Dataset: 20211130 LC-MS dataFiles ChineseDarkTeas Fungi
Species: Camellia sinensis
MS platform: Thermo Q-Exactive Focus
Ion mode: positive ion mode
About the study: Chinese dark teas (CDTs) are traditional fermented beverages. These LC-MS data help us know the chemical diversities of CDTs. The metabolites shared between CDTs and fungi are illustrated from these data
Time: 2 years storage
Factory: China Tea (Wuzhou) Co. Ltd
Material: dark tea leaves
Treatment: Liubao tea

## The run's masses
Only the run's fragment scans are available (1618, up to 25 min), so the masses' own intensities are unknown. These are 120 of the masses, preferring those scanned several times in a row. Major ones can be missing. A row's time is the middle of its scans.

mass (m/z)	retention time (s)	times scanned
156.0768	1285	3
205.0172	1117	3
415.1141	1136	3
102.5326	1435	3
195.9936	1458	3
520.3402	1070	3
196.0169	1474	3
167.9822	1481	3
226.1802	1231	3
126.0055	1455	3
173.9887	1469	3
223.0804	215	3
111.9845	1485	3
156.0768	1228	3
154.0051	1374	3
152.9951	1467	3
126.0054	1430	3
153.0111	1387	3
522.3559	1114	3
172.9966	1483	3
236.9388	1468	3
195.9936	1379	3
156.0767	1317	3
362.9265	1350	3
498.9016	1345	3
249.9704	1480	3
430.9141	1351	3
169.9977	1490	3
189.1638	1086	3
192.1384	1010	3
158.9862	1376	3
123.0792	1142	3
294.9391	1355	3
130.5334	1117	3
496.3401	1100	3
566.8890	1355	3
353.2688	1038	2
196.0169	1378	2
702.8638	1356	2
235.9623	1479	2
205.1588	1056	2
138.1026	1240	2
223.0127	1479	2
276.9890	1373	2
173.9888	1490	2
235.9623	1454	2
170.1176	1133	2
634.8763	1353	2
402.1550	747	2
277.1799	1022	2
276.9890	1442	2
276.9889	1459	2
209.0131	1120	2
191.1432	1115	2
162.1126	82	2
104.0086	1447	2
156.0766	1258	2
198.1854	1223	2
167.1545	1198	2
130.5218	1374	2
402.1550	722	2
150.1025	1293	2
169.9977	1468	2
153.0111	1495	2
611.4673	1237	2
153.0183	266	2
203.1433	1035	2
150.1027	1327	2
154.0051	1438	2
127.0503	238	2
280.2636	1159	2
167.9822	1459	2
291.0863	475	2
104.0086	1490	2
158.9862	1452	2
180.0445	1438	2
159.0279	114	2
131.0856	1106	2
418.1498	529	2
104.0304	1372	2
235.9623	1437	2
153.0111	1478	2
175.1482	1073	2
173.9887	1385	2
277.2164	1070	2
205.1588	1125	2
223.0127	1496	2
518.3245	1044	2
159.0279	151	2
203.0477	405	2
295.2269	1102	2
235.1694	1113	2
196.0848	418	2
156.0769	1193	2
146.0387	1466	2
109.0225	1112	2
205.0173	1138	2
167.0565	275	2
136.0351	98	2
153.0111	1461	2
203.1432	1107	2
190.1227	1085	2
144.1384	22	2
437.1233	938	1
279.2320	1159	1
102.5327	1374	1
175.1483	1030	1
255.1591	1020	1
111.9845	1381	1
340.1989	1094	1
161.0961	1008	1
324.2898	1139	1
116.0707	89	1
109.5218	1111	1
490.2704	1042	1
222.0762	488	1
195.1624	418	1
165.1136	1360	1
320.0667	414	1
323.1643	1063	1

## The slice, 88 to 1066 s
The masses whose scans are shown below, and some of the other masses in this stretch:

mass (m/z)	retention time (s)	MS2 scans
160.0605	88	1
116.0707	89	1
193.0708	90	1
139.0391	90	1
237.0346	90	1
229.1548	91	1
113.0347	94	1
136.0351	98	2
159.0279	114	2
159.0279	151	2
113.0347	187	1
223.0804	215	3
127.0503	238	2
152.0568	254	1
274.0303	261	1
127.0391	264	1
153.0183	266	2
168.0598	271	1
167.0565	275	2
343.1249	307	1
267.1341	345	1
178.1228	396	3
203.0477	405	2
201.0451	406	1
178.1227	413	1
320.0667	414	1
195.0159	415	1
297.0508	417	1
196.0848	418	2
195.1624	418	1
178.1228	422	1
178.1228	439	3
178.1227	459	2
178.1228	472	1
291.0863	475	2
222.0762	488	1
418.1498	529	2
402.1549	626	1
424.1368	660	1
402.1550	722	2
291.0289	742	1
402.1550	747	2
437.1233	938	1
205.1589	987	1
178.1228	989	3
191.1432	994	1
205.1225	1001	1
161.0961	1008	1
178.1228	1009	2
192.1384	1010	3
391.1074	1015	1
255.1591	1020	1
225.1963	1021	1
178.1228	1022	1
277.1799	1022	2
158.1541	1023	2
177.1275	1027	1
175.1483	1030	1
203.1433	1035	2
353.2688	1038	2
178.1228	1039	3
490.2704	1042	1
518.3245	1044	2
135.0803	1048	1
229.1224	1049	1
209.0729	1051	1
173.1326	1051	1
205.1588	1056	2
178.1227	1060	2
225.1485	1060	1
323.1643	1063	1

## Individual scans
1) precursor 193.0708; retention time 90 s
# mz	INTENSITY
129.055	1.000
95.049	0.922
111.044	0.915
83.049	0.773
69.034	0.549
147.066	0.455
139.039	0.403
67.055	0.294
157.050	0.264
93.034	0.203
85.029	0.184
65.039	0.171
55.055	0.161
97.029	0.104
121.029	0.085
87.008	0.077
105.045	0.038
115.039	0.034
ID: Quinic acid, C7H12O6, [M+H]+, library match (level 2). SMILES O=C(O)C1(O)CC(O)C(O)C(O)C1. Compound class: Organic oxygen compounds / Organooxygen compounds.
Assigned peaks:
55.055 = C4H7+
65.039 = C5H5+
67.055 = C5H7+
69.034 = C4H5O+
83.049 = C5H7O+
85.029 = C4H5O2+
87.008 = C3H3O3+
93.034 = C6H5O+
95.049 = C6H7O+
97.029 = C5H5O2+
111.044 = C6H7O2+
115.039 = C5H7O3+ (loss of C2H6O3)
121.029 = C7H5O2+
129.055 = C6H9O3+ (loss of CH2O2 + H2O)
139.039 = C7H7O3+ (loss of 3 H2O)
147.066 = C6H11O4+ (loss of CH2O2)
157.050 = C7H9O4+ (loss of 2 H2O)

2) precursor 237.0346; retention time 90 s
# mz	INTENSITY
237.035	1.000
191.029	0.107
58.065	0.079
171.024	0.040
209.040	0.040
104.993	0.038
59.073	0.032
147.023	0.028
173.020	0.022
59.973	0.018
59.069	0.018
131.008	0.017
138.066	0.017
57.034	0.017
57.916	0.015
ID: Appears at about the same time as scan 1, and the two masses fit one molecule, C7H12O6, as [M+H]+ there and [M+2Na-H]+ here. From this scan alone: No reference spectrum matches. No confident formula. Mass differences fit CO to 209.040, CH2O2 to 191.029, CH2O2 + H2O to 173.020, C5H8O4 to 104.993. Fragments with one fitting formula: 57.034 C3H5O+.

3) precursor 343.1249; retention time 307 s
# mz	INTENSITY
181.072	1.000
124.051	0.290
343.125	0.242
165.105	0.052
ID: Best ion formula, uncertain: C13H19N4O7+.
Assigned peaks:
124.051 = C5H6N3O+
181.072 = C7H9N4O2+
343.125 = C13H19N4O7+ (precursor)
Chance of each structure for C13H18N4O7 [M+H]+:
0.19 Cn1c(=O)c2ncn(C3OC(C(O)CO)C(O)C3O)c2n(C)c1=O
0.03 Cn1c(=O)c2c(ncn2C2OC(C(O)CO)C(O)C2O)n(C)c1=O
0.78 none of these

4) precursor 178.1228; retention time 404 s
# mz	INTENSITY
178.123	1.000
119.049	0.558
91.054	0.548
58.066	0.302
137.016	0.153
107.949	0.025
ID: C11H16NO+; most likely C11H15NO as [M+H]+. No structure assigned.
Assigned peaks:
58.066 = C3H8N+
91.054 = C7H7+ (loss of C4H9NO)
119.049 = C8H7O+ (loss of C3H9N)
178.123 = C11H16NO+ (precursor)

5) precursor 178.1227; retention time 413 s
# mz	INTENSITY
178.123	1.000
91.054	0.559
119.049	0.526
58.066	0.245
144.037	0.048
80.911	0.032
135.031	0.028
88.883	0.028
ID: Ion formula C11H16NO+; adduct and structure open.
Assigned peaks:
58.066 = C3H8N+
91.054 = C7H7+ (loss of C4H9NO)
119.049 = C8H7O+ (loss of C3H9N)
178.123 = C11H16NO+ (precursor)
Chance of each structure for C11H16NO [M]+:
0.34 (3-formylphenyl)methyl-trimethylazanium, C[N+](C)(C)Cc1cccc(C=O)c1
0.27 (2-formylphenyl)methyl-trimethylazanium, C[N+](C)(C)Cc1ccccc1C=O
0.16 trimethyl(phenacyl)azanium, C[N+](C)(C)CC(=O)c1ccccc1
0.04 (4-formylphenyl)methyl-trimethylazanium, C[N+](C)(C)Cc1ccc(C=O)cc1
0.19 none of these

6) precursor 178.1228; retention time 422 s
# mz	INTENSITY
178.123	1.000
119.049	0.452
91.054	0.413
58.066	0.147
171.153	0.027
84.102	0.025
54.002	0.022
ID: Ion formula C11H16NO+; adduct and structure open.
Assigned peaks:
58.066 = C3H8N+
91.054 = C7H7+ (loss of C4H9NO)
119.049 = C8H7O+ (loss of C3H9N)
178.123 = C11H16NO+ (precursor)
Chance of each structure for C11H16NO [M]+:
0.34 (3-formylphenyl)methyl-trimethylazanium, C[N+](C)(C)Cc1cccc(C=O)c1
0.27 (2-formylphenyl)methyl-trimethylazanium, C[N+](C)(C)Cc1ccccc1C=O
0.16 trimethyl(phenacyl)azanium, C[N+](C)(C)CC(=O)c1ccccc1
0.04 (4-formylphenyl)methyl-trimethylazanium, C[N+](C)(C)Cc1ccc(C=O)cc1
0.19 none of these

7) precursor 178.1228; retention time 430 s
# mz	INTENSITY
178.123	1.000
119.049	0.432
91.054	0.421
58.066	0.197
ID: Ion formula C11H16NO+; adduct and structure open. Likely class: Benzene and substituted derivatives.
Assigned peaks:
58.066 = C3H8N+
91.054 = C7H7+ (loss of C4H9NO)
119.049 = C8H7O+ (loss of C3H9N)
178.123 = C11H16NO+ (precursor)
Chance of each structure for C11H16NO [M]+:
0.34 (3-formylphenyl)methyl-trimethylazanium, C[N+](C)(C)Cc1cccc(C=O)c1
0.27 (2-formylphenyl)methyl-trimethylazanium, C[N+](C)(C)Cc1ccccc1C=O
0.16 trimethyl(phenacyl)azanium, C[N+](C)(C)CC(=O)c1ccccc1
0.04 (4-formylphenyl)methyl-trimethylazanium, C[N+](C)(C)Cc1ccc(C=O)cc1
0.19 none of these

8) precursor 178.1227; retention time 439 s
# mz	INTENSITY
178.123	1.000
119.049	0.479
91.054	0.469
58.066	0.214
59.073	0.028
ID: Ion formula C11H16NO+; adduct and structure open. Likely class: Benzene and substituted derivatives.
Assigned peaks:
58.066 = C3H8N+
91.054 = C7H7+ (loss of C4H9NO)
119.049 = C8H7O+ (loss of C3H9N)
178.123 = C11H16NO+ (precursor)
Chance of each structure for C11H16NO [M]+:
0.34 (3-formylphenyl)methyl-trimethylazanium, C[N+](C)(C)Cc1cccc(C=O)c1
0.27 (2-formylphenyl)methyl-trimethylazanium, C[N+](C)(C)Cc1ccccc1C=O
0.16 trimethyl(phenacyl)azanium, C[N+](C)(C)CC(=O)c1ccccc1
0.04 (4-formylphenyl)methyl-trimethylazanium, C[N+](C)(C)Cc1ccc(C=O)cc1
0.19 none of these

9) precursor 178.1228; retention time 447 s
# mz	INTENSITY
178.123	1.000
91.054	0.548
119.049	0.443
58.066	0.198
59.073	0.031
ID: Ion formula C11H16NO+; adduct and structure open.
Assigned peaks:
58.066 = C3H8N+
91.054 = C7H7+ (loss of C4H9NO)
119.049 = C8H7O+ (loss of C3H9N)
178.123 = C11H16NO+ (precursor)
Chance of each structure for C11H16NO [M]+:
0.34 (3-formylphenyl)methyl-trimethylazanium, C[N+](C)(C)Cc1cccc(C=O)c1
0.27 (2-formylphenyl)methyl-trimethylazanium, C[N+](C)(C)Cc1ccccc1C=O
0.16 trimethyl(phenacyl)azanium, C[N+](C)(C)CC(=O)c1ccccc1
0.04 (4-formylphenyl)methyl-trimethylazanium, C[N+](C)(C)Cc1ccc(C=O)cc1
0.19 none of these

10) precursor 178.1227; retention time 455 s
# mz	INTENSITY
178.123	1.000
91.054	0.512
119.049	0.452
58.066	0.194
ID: Ion formula C11H16NO+; adduct and structure open. Likely class: Benzene and substituted derivatives.
Assigned peaks:
58.066 = C3H8N+
91.054 = C7H7+ (loss of C4H9NO)
119.049 = C8H7O+ (loss of C3H9N)
178.123 = C11H16NO+ (precursor)
Chance of each structure for C11H16NO [M]+:
0.34 (3-formylphenyl)methyl-trimethylazanium, C[N+](C)(C)Cc1cccc(C=O)c1
0.27 (2-formylphenyl)methyl-trimethylazanium, C[N+](C)(C)Cc1ccccc1C=O
0.16 trimethyl(phenacyl)azanium, C[N+](C)(C)CC(=O)c1ccccc1
0.04 (4-formylphenyl)methyl-trimethylazanium, C[N+](C)(C)Cc1ccc(C=O)cc1
0.19 none of these

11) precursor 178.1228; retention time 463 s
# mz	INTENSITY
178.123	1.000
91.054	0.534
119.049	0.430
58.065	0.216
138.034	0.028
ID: Ion formula C11H16NO+; adduct and structure open.
Assigned peaks:
58.065 = C3H8N+
91.054 = C7H7+ (loss of C4H9NO)
119.049 = C8H7O+ (loss of C3H9N)
178.123 = C11H16NO+ (precursor)
Chance of each structure for C11H16NO [M]+:
0.34 (3-formylphenyl)methyl-trimethylazanium, C[N+](C)(C)Cc1cccc(C=O)c1
0.27 (2-formylphenyl)methyl-trimethylazanium, C[N+](C)(C)Cc1ccccc1C=O
0.16 trimethyl(phenacyl)azanium, C[N+](C)(C)CC(=O)c1ccccc1
0.04 (4-formylphenyl)methyl-trimethylazanium, C[N+](C)(C)Cc1ccc(C=O)cc1
0.19 none of these

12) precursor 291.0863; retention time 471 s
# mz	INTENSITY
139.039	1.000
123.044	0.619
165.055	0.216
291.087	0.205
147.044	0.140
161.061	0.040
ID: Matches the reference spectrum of epicatechin. Formula C15H14O6, ion [M+H]+, structure c1c(O)cc2c(c1O)CC(O)C(c1ccc(O)c(O)c1)O2.
Assigned peaks:
123.044 = C7H7O2+
139.039 = C7H7O3+
147.044 = C9H7O2+
161.061 = C10H9O2+
165.055 = C9H9O3+
291.087 = C15H15O6+ (precursor)

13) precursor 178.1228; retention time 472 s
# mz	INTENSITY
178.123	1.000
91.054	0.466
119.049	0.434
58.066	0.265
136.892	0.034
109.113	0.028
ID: Ion formula C11H16NO+; adduct and structure open.
Assigned peaks:
58.066 = C3H8N+
91.054 = C7H7+ (loss of C4H9NO)
119.049 = C8H7O+ (loss of C3H9N)
178.123 = C11H16NO+ (precursor)
Chance of each structure for C11H16NO [M]+:
0.34 (3-formylphenyl)methyl-trimethylazanium, C[N+](C)(C)Cc1cccc(C=O)c1
0.27 (2-formylphenyl)methyl-trimethylazanium, C[N+](C)(C)Cc1ccccc1C=O
0.16 trimethyl(phenacyl)azanium, C[N+](C)(C)CC(=O)c1ccccc1
0.04 (4-formylphenyl)methyl-trimethylazanium, C[N+](C)(C)Cc1ccc(C=O)cc1
0.19 none of these

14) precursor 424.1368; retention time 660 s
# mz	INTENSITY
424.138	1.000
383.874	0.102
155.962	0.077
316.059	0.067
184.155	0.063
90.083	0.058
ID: Ion formula C21H23NNaO7+; adduct and structure open. This ion alone may not settle the call.

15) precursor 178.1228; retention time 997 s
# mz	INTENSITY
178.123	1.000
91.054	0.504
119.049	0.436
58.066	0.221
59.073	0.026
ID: Ion formula C11H16NO+; adduct and structure open.
Assigned peaks:
58.066 = C3H8N+
91.054 = C7H7+ (loss of C4H9NO)
119.049 = C8H7O+ (loss of C3H9N)
178.123 = C11H16NO+ (precursor)
Chance of each structure for C11H16NO [M]+:
0.34 (3-formylphenyl)methyl-trimethylazanium, C[N+](C)(C)Cc1cccc(C=O)c1
0.27 (2-formylphenyl)methyl-trimethylazanium, C[N+](C)(C)Cc1ccccc1C=O
0.16 trimethyl(phenacyl)azanium, C[N+](C)(C)CC(=O)c1ccccc1
0.04 (4-formylphenyl)methyl-trimethylazanium, C[N+](C)(C)Cc1ccc(C=O)cc1
0.19 none of these

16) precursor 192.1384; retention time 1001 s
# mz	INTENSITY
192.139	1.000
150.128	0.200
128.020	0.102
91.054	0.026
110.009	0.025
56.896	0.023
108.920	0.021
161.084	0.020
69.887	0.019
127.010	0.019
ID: Ion formula C12H18NO+; adduct and structure open.
Assigned peaks:
91.054 = C7H7+
150.128 = C10H16N+ (loss of C2H2O)
192.139 = C12H18NO+ (precursor)

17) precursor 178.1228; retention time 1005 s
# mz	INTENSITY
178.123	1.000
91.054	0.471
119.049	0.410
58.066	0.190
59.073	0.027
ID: Ion formula C11H16NO+; adduct and structure open.
Assigned peaks:
58.066 = C3H8N+
91.054 = C7H7+ (loss of C4H9NO)
119.049 = C8H7O+ (loss of C3H9N)
178.123 = C11H16NO+ (precursor)
Chance of each structure for C11H16NO [M]+:
0.34 (3-formylphenyl)methyl-trimethylazanium, C[N+](C)(C)Cc1cccc(C=O)c1
0.27 (2-formylphenyl)methyl-trimethylazanium, C[N+](C)(C)Cc1ccccc1C=O
0.16 trimethyl(phenacyl)azanium, C[N+](C)(C)CC(=O)c1ccccc1
0.04 (4-formylphenyl)methyl-trimethylazanium, C[N+](C)(C)Cc1ccc(C=O)cc1
0.19 none of these

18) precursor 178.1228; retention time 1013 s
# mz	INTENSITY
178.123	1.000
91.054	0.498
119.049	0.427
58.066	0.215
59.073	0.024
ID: Ion formula C11H16NO+; adduct and structure open.
Assigned peaks:
58.066 = C3H8N+
91.054 = C7H7+ (loss of C4H9NO)
119.049 = C8H7O+ (loss of C3H9N)
178.123 = C11H16NO+ (precursor)
Chance of each structure for C11H16NO [M]+:
0.34 (3-formylphenyl)methyl-trimethylazanium, C[N+](C)(C)Cc1cccc(C=O)c1
0.27 (2-formylphenyl)methyl-trimethylazanium, C[N+](C)(C)Cc1ccccc1C=O
0.16 trimethyl(phenacyl)azanium, C[N+](C)(C)CC(=O)c1ccccc1
0.04 (4-formylphenyl)methyl-trimethylazanium, C[N+](C)(C)Cc1ccc(C=O)cc1
0.19 none of these

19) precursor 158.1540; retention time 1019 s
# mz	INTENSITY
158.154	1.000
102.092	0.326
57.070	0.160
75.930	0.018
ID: C9H20NO+; most likely C9H19NO as [M+H]+. No structure assigned.
Assigned peaks:
57.070 = C4H9+
102.092 = C5H12NO+ (loss of C4H8)
158.154 = C9H20NO+ (precursor)
Chance of each structure for C9H19NO [M+H]+:
0.12 N-tert-butyl-2,2-dimethylpropanamide, CC(C)(C)NC(=O)C(C)(C)C
0.88 none of these

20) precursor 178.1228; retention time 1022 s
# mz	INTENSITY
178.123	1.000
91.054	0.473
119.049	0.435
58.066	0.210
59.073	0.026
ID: Ion formula C11H16NO+; adduct and structure open. Likely class: Benzene and substituted derivatives.
Assigned peaks:
58.066 = C3H8N+
91.054 = C7H7+ (loss of C4H9NO)
119.049 = C8H7O+ (loss of C3H9N)
178.123 = C11H16NO+ (precursor)
Chance of each structure for C11H16NO [M]+:
0.34 (3-formylphenyl)methyl-trimethylazanium, C[N+](C)(C)Cc1cccc(C=O)c1
0.27 (2-formylphenyl)methyl-trimethylazanium, C[N+](C)(C)Cc1ccccc1C=O
0.16 trimethyl(phenacyl)azanium, C[N+](C)(C)CC(=O)c1ccccc1
0.04 (4-formylphenyl)methyl-trimethylazanium, C[N+](C)(C)Cc1ccc(C=O)cc1
0.19 none of these

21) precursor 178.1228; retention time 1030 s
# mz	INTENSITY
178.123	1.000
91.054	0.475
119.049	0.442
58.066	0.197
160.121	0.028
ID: Ion formula C11H16NO+; adduct and structure open.
Assigned peaks:
58.066 = C3H8N+
91.054 = C7H7+ (loss of C4H9NO)
119.049 = C8H7O+ (loss of C3H9N)
178.123 = C11H16NO+ (precursor)
Chance of each structure for C11H16NO [M]+:
0.34 (3-formylphenyl)methyl-trimethylazanium, C[N+](C)(C)Cc1cccc(C=O)c1
0.27 (2-formylphenyl)methyl-trimethylazanium, C[N+](C)(C)Cc1ccccc1C=O
0.16 trimethyl(phenacyl)azanium, C[N+](C)(C)CC(=O)c1ccccc1
0.04 (4-formylphenyl)methyl-trimethylazanium, C[N+](C)(C)Cc1ccc(C=O)cc1
0.19 none of these

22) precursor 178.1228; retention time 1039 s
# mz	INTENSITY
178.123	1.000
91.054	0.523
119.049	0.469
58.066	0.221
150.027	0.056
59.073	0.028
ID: Ion formula C11H16NO+; adduct and structure open.
Assigned peaks:
58.066 = C3H8N+
91.054 = C7H7+ (loss of C4H9NO)
119.049 = C8H7O+ (loss of C3H9N)
178.123 = C11H16NO+ (precursor)
Chance of each structure for C11H16NO [M]+:
0.34 (3-formylphenyl)methyl-trimethylazanium, C[N+](C)(C)Cc1cccc(C=O)c1
0.27 (2-formylphenyl)methyl-trimethylazanium, C[N+](C)(C)Cc1ccccc1C=O
0.16 trimethyl(phenacyl)azanium, C[N+](C)(C)CC(=O)c1ccccc1
0.04 (4-formylphenyl)methyl-trimethylazanium, C[N+](C)(C)Cc1ccc(C=O)cc1
0.19 none of these

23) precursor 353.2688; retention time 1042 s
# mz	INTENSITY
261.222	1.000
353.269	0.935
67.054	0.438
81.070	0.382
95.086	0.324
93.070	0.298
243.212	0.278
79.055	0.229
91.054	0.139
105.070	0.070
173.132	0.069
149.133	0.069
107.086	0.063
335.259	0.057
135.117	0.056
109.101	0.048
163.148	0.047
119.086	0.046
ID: Ion formula C21H37O4+; adduct and structure open.
Assigned peaks:
67.054 = C5H7+
79.055 = C6H7+
81.070 = C6H9+
91.054 = C7H7+
93.070 = C7H9+
95.086 = C7H11+
105.070 = C8H9+
107.086 = C8H11+
109.101 = C8H13+
119.086 = C9H11+
135.117 = C10H15+
149.133 = C11H17+
163.148 = C12H19+
173.132 = C13H17+
243.212 = C18H27+
261.222 = C18H29O+ (loss of C3H8O3)
335.259 = C21H35O3+ (loss of H2O)
353.269 = C21H37O4+ (precursor)

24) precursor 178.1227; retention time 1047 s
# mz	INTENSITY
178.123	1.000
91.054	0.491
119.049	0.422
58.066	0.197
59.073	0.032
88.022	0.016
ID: Ion formula C11H16NO+; adduct and structure open.
Assigned peaks:
58.066 = C3H8N+
91.054 = C7H7+ (loss of C4H9NO)
119.049 = C8H7O+ (loss of C3H9N)
178.123 = C11H16NO+ (precursor)
Chance of each structure for C11H16NO [M]+:
0.34 (3-formylphenyl)methyl-trimethylazanium, C[N+](C)(C)Cc1cccc(C=O)c1
0.27 (2-formylphenyl)methyl-trimethylazanium, C[N+](C)(C)Cc1ccccc1C=O
0.16 trimethyl(phenacyl)azanium, C[N+](C)(C)CC(=O)c1ccccc1
0.04 (4-formylphenyl)methyl-trimethylazanium, C[N+](C)(C)Cc1ccc(C=O)cc1
0.19 none of these

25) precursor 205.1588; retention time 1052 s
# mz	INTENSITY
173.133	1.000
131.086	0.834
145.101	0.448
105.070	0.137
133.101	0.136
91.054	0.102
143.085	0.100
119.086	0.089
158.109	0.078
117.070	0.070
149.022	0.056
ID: Ion formula C14H21O+; adduct and structure open.
Assigned peaks:
91.054 = C7H7+
105.070 = C8H9+
117.070 = C9H9+ (loss of C5H12O)
119.086 = C9H11+ (loss of C5H10O)
131.086 = C10H11+ (loss of C4H10O)
133.101 = C10H13+ (loss of C4H8O)
143.085 = C11H11+
145.101 = C11H13+ (loss of C3H8O)
173.133 = C13H17+ (loss of CH4O)

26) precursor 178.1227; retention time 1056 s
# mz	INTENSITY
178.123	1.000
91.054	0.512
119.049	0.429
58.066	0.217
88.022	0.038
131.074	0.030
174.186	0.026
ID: Ion formula C11H16NO+; adduct and structure open.
Assigned peaks:
58.066 = C3H8N+
91.054 = C7H7+ (loss of C4H9NO)
119.049 = C8H7O+ (loss of C3H9N)
178.123 = C11H16NO+ (precursor)
Chance of each structure for C11H16NO [M]+:
0.34 (3-formylphenyl)methyl-trimethylazanium, C[N+](C)(C)Cc1cccc(C=O)c1
0.27 (2-formylphenyl)methyl-trimethylazanium, C[N+](C)(C)Cc1ccccc1C=O
0.16 trimethyl(phenacyl)azanium, C[N+](C)(C)CC(=O)c1ccccc1
0.04 (4-formylphenyl)methyl-trimethylazanium, C[N+](C)(C)Cc1ccc(C=O)cc1
0.19 none of these

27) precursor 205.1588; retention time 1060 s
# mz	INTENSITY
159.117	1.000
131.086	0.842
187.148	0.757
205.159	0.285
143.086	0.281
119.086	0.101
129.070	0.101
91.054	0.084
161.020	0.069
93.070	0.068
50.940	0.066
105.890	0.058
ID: Ion formula C14H21O+; adduct and structure open.
Assigned peaks:
91.054 = C7H7+
93.070 = C7H9+
119.086 = C9H11+ (loss of C5H10O)
131.086 = C10H11+ (loss of C4H10O)
143.086 = C11H11+
159.117 = C12H15+ (loss of C2H6O)
187.148 = C14H19+ (loss of H2O)
205.159 = C14H21O+ (precursor)

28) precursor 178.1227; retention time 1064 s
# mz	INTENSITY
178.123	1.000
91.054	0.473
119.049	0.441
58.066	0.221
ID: Ion formula C11H16NO+; adduct and structure open.
Assigned peaks:
58.066 = C3H8N+
91.054 = C7H7+ (loss of C4H9NO)
119.049 = C8H7O+ (loss of C3H9N)
178.123 = C11H16NO+ (precursor)
Chance of each structure for C11H16NO [M]+:
0.34 (3-formylphenyl)methyl-trimethylazanium, C[N+](C)(C)Cc1cccc(C=O)c1
0.27 (2-formylphenyl)methyl-trimethylazanium, C[N+](C)(C)Cc1ccccc1C=O
0.16 trimethyl(phenacyl)azanium, C[N+](C)(C)CC(=O)c1ccccc1
0.04 (4-formylphenyl)methyl-trimethylazanium, C[N+](C)(C)Cc1ccc(C=O)cc1
0.19 none of these

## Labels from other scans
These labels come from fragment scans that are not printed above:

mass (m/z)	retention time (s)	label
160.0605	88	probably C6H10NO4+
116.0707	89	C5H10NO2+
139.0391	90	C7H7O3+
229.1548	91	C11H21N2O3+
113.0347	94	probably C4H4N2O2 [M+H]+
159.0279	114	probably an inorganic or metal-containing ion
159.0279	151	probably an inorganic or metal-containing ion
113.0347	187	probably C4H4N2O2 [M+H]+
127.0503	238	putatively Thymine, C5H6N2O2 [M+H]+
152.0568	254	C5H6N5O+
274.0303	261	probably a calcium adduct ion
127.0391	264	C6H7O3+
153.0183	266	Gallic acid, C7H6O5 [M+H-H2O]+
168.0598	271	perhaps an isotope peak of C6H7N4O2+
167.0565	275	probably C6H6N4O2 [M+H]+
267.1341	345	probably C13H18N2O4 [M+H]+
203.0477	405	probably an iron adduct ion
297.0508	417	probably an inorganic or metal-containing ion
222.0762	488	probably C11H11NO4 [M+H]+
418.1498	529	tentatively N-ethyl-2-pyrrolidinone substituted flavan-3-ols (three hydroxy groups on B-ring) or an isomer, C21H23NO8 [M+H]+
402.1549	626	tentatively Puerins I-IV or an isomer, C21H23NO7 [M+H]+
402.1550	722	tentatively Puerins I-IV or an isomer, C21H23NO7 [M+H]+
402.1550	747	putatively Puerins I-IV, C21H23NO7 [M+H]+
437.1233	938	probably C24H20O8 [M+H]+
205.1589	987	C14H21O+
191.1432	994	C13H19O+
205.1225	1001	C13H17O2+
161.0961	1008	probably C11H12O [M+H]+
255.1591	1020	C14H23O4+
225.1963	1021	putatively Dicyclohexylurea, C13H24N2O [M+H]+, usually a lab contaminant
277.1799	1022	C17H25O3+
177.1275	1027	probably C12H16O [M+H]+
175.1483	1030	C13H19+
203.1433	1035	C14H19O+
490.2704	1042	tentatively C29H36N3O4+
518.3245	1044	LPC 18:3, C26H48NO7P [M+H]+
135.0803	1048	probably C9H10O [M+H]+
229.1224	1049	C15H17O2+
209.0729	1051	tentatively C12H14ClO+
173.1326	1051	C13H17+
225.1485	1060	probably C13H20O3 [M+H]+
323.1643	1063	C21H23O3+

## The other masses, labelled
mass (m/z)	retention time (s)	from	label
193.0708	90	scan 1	putatively Quinic acid, C7H12O6 [M+H]+
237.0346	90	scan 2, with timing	probably [M+2Na-H]+ of the molecule that gives 193.0708 (putatively Quinic acid)
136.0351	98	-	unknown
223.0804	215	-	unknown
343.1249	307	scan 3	tentatively C13H19N4O7+
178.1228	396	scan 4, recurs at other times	probably C11H15NO [M+H]+ (perhaps background, or a peak's tail)
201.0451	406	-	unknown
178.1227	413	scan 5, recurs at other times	C11H16NO+ (perhaps background, or a peak's tail)
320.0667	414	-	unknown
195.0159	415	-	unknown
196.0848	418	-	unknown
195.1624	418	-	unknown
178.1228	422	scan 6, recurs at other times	C11H16NO+ (perhaps background, or a peak's tail)
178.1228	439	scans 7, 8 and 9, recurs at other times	C11H16NO+ (perhaps background, or a peak's tail)
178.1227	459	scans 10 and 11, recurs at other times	C11H16NO+ (perhaps background, or a peak's tail)
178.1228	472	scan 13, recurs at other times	C11H16NO+ (perhaps background, or a peak's tail)
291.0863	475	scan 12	putatively epicatechin, C15H14O6 [M+H]+
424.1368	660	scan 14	probably C21H23NNaO7+
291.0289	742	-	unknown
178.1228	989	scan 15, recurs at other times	C11H16NO+ (perhaps background, or a peak's tail)
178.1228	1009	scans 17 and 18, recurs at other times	C11H16NO+ (perhaps background, or a peak's tail)
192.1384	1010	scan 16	C12H18NO+
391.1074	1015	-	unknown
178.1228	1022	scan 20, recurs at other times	C11H16NO+ (perhaps background, or a peak's tail)
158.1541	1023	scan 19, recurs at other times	probably C9H19NO [M+H]+ (perhaps background, or a peak's tail)
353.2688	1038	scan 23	C21H37O4+
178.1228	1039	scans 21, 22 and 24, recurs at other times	C11H16NO+ (perhaps background, or a peak's tail)
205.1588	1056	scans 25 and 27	C14H21O+
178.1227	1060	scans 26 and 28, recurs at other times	C11H16NO+ (perhaps background, or a peak's tail)

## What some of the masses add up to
- At 90 s, 2 masses probably come from one molecule, putatively Quinic acid (C7H12O6): 193.0708 [M+H]+ and 237.0346 [M+2Na-H]+.